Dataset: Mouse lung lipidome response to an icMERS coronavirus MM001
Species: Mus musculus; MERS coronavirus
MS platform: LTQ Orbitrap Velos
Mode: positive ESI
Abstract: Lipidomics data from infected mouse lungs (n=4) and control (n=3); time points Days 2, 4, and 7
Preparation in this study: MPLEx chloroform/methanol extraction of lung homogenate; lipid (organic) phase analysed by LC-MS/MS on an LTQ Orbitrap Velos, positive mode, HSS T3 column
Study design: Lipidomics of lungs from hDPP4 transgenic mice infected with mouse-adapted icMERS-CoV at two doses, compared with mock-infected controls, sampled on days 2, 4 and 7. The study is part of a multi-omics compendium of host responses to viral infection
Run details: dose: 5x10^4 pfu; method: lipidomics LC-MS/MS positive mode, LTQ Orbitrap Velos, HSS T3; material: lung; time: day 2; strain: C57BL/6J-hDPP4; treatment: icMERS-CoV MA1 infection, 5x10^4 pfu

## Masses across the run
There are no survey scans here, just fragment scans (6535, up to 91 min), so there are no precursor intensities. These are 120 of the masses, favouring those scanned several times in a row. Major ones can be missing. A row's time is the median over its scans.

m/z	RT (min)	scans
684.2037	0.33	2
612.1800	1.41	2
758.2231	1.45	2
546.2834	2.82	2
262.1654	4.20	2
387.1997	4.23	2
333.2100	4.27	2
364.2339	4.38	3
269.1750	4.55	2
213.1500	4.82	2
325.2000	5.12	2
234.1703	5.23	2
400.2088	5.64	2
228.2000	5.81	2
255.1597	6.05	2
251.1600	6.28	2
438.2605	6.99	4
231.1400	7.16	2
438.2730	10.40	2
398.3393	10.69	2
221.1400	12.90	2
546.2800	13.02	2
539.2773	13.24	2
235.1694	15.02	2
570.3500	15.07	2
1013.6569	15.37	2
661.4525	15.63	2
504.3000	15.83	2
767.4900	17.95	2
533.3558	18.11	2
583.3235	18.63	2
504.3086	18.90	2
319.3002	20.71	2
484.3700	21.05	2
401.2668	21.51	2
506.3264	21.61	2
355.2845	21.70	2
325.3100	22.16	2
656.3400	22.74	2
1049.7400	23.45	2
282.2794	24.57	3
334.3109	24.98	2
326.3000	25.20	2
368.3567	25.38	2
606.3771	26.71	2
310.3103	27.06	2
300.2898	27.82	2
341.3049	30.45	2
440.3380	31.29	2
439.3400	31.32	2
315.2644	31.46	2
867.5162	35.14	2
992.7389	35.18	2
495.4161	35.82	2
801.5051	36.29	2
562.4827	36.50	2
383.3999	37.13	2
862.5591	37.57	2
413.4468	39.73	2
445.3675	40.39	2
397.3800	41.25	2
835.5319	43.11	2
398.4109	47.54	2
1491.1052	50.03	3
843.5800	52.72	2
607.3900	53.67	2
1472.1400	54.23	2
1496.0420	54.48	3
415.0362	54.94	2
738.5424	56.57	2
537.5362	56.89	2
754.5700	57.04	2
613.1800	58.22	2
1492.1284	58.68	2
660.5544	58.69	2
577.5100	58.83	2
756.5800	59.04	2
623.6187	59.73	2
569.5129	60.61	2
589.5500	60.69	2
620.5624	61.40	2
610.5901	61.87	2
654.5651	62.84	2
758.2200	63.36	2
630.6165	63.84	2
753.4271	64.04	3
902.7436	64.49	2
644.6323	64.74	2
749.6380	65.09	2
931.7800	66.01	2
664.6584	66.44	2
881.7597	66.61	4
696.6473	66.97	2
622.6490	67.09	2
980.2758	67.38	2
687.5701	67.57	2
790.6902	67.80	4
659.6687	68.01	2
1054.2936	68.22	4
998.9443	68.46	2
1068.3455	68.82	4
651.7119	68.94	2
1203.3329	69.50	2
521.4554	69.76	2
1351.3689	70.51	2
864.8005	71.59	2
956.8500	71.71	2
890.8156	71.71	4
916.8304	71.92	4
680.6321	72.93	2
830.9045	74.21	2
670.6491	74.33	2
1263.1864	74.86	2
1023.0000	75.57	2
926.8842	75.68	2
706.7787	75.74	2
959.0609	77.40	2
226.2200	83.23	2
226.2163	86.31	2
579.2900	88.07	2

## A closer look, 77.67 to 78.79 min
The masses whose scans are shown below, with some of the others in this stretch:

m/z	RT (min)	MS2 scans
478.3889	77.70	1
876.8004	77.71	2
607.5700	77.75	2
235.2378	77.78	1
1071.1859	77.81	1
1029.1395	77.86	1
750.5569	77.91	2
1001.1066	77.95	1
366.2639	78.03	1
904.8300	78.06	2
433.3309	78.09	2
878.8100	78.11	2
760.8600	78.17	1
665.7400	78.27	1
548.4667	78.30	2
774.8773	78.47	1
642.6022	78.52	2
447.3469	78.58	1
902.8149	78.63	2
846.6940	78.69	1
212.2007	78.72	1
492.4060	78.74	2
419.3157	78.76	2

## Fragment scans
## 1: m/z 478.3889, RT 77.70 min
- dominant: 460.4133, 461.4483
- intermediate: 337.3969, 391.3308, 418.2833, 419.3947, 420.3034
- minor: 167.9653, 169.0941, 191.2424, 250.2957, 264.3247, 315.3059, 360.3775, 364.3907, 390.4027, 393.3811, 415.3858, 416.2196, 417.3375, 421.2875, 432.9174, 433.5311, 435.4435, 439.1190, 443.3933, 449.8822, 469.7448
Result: Best ion formula, uncertain: C29H52NO4+. Some main peaks are unassigned, so the spectrum may be mixed.

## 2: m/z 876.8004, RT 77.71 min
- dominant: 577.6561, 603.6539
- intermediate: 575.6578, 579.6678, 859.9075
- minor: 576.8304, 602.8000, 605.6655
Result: Composition C55H106NO6+; not identified further. A better scan would help confirm this.

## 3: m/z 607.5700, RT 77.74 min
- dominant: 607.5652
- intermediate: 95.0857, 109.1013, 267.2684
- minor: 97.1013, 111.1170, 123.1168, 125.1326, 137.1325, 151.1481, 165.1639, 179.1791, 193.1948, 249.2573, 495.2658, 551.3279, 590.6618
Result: Composition C39H75O4+; not identified further.
Annotated peaks:
95.0857 C7H11+
97.1013 C7H13+
109.1013 C8H13+
111.1170 C8H15+
123.1168 C9H15+
125.1326 C9H17+
137.1325 C10H17+
151.1481 C11H19+
165.1639 C12H21+
179.1791 C13H23+
193.1948 C14H25+
249.2573 C18H33+
267.2684 C18H35O+
607.5652 C39H75O4+ (precursor)

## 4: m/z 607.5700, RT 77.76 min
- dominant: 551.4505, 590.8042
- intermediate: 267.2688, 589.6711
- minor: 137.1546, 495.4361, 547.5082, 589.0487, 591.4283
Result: Composition C39H75O4+; not identified further. A better scan would help confirm this.

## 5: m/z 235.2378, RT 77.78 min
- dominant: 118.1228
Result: Best ion formula, uncertain: C12H31N2O2+.
Annotated peaks:
118.1228 C6H16NO+

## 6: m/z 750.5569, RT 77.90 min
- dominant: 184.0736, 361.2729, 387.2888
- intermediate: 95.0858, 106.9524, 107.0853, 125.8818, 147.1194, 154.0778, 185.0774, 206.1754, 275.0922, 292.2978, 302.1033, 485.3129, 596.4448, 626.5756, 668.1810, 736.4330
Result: Small ions: 107.0853 C8H11+, 95.0858 C7H11+.

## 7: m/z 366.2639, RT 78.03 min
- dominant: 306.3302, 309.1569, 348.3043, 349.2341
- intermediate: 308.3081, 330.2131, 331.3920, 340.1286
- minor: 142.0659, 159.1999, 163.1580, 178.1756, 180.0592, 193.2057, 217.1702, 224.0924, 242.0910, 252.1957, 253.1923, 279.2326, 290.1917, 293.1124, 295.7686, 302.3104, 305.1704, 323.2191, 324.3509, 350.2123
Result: Best ion formula, uncertain: C21H36NO4+. Some main peaks are unassigned, so the spectrum may be mixed.

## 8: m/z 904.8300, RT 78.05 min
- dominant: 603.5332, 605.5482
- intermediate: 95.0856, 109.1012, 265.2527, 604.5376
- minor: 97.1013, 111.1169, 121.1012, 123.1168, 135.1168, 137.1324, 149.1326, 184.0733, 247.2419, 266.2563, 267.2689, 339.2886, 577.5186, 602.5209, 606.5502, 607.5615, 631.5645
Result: [M+NH4]+ of TG 54:2, C57H106O6 (rule-based lipid annotation).
Annotated peaks:
95.0856 C7H11+
97.1013 C7H13+
109.1012 C8H13+
111.1169 C8H15+
121.1012 C9H13+
123.1168 C9H15+
135.1168 C10H15+
149.1326 C11H17+
247.2419 C18H31+
265.2527 C18H33O+
577.5186 C37H69O4+
603.5332 C39H71O4+
605.5482 C39H73O4+
607.5615 C39H75O4+
631.5645 C41H75O4+

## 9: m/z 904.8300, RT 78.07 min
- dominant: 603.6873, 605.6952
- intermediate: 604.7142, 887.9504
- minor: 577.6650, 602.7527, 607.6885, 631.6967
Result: Composition C57H110NO6+; not identified further. A better scan would help confirm this.

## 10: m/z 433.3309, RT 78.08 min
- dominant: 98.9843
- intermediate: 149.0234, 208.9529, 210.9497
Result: Best ion formula, uncertain: C27H45O4+. A better scan would help confirm this. Some main peaks are unassigned, so the spectrum may be mixed.

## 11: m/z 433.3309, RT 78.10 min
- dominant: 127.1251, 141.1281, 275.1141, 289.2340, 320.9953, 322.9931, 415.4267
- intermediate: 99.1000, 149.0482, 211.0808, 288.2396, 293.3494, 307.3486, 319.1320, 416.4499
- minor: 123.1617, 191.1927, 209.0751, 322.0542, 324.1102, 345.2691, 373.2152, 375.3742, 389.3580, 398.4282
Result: Best ion formula, uncertain: C27H45O4+. A better scan would help confirm this. Some main peaks are unassigned, so the spectrum may be mixed.

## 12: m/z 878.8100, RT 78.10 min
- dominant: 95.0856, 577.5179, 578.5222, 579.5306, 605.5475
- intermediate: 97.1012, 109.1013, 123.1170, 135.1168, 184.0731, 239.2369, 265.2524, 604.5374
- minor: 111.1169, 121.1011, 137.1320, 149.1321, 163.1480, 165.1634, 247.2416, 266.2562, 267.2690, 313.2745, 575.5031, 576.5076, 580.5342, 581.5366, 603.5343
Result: Ion C55H108NO6+, likely [M+NH4]+ of C55H104O6; structure open.
Annotated peaks:
95.0856 C7H11+
97.1012 C7H13+
109.1013 C8H13+
111.1169 C8H15+
121.1011 C9H13+
123.1170 C9H15+
135.1168 C10H15+
137.1320 C10H17+
149.1321 C11H17+
239.2369 C16H31O+
247.2416 C18H31+
265.2524 C18H33O+
267.2690 C18H35O+
577.5179 C37H69O4+
579.5306 C37H71O4+
605.5475 C39H73O4+

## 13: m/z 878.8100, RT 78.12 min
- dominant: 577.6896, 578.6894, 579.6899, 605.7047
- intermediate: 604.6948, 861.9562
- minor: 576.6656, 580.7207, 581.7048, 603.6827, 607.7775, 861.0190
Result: Composition C55H108NO6+; not identified further. A better scan would help confirm this.

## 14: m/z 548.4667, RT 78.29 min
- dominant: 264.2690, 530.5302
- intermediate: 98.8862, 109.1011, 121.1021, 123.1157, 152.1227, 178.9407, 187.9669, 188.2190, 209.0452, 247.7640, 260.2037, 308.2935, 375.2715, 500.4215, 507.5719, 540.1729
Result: Small ions: 121.1021 C9H13+, 109.1011 C8H13+.

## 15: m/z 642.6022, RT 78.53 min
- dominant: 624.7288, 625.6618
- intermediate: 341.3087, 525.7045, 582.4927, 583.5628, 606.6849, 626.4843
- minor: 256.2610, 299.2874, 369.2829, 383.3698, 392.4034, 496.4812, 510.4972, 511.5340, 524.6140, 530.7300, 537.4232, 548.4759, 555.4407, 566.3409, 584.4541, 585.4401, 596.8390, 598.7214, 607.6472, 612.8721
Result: Best ion formula, uncertain: C39H80NO5+.

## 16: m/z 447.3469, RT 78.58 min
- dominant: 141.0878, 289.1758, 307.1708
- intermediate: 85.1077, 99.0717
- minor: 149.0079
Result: Best ion formula, uncertain: C28H47O4+. Some main peaks are unassigned, so the spectrum may be mixed.

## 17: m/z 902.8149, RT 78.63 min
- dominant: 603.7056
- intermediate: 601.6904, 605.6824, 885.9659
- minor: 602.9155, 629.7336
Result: Best ion formula, uncertain: C57H108NO6+.

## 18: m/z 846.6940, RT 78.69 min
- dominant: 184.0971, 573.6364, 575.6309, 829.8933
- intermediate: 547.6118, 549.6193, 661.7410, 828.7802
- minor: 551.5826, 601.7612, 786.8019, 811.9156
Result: Best ion formula, uncertain: C48H97NO8P+.
Annotated peaks:
184.0971 C9H14NO3+
573.6364 C41H81+

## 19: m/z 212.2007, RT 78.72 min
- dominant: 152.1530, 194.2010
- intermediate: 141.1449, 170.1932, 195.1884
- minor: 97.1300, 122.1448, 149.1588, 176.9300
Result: Best ion formula, uncertain: C13H26NO+. A better scan would help confirm this. Some main peaks are unassigned, so the spectrum may be mixed.

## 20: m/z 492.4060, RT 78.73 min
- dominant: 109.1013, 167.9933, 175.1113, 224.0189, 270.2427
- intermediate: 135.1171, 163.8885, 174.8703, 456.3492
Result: Small ions: 135.1171 C10H15+, 109.1013 C8H13+.

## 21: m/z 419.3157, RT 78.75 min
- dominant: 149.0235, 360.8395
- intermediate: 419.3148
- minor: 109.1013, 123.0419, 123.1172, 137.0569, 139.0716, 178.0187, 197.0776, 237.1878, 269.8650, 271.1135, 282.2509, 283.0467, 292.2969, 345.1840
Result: Ion C26H43O4+, likely [M+H]+ of C26H42O4; structure open.
Annotated peaks:
109.1013 C8H13+
123.1172 C9H15+
149.0235 C8H5O3+
419.3148 C26H43O4+ (precursor)

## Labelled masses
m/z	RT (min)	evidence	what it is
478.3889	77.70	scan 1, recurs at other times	tentatively C29H52NO4+ (the spectrum may be mixed) (perhaps background, or a peak's tail)
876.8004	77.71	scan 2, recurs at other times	probably C55H106NO6+ (perhaps background, or a peak's tail)
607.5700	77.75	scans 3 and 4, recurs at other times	C39H75O4+ (perhaps background, or a peak's tail)
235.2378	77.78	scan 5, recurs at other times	tentatively C12H31N2O2+ (perhaps background, or a peak's tail)
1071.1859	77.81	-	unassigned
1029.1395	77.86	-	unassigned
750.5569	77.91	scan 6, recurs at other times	unassigned (perhaps background, or a peak's tail)
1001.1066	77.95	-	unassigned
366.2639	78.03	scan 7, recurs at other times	tentatively C21H36NO4+ (the spectrum may be mixed) (perhaps background, or a peak's tail)
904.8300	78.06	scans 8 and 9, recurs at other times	TG 54:2, C57H106O6 [M+NH4]+ (perhaps background, or a peak's tail)
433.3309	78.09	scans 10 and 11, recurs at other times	tentatively C27H45O4+ (the spectrum may be mixed) (perhaps background, or a peak's tail)
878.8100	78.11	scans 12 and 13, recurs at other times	probably C55H104O6 [M+NH4]+ (perhaps background, or a peak's tail)
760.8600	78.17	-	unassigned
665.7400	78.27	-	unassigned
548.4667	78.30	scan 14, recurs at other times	unassigned (perhaps background, or a peak's tail)
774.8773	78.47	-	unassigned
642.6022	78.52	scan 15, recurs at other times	tentatively C39H80NO5+ (perhaps background, or a peak's tail)
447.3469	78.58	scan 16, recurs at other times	tentatively C28H47O4+ (the spectrum may be mixed) (perhaps background, or a peak's tail)
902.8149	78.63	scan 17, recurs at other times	tentatively C57H108NO6+ (perhaps background, or a peak's tail)
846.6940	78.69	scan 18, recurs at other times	tentatively C48H97NO8P+ (perhaps background, or a peak's tail)
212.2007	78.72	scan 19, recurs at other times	tentatively C13H26NO+ (the spectrum may be mixed) (perhaps background, or a peak's tail)
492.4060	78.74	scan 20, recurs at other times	unassigned (perhaps background, or a peak's tail)
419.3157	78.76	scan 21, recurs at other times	probably C26H42O4 [M+H]+ (perhaps background, or a peak's tail)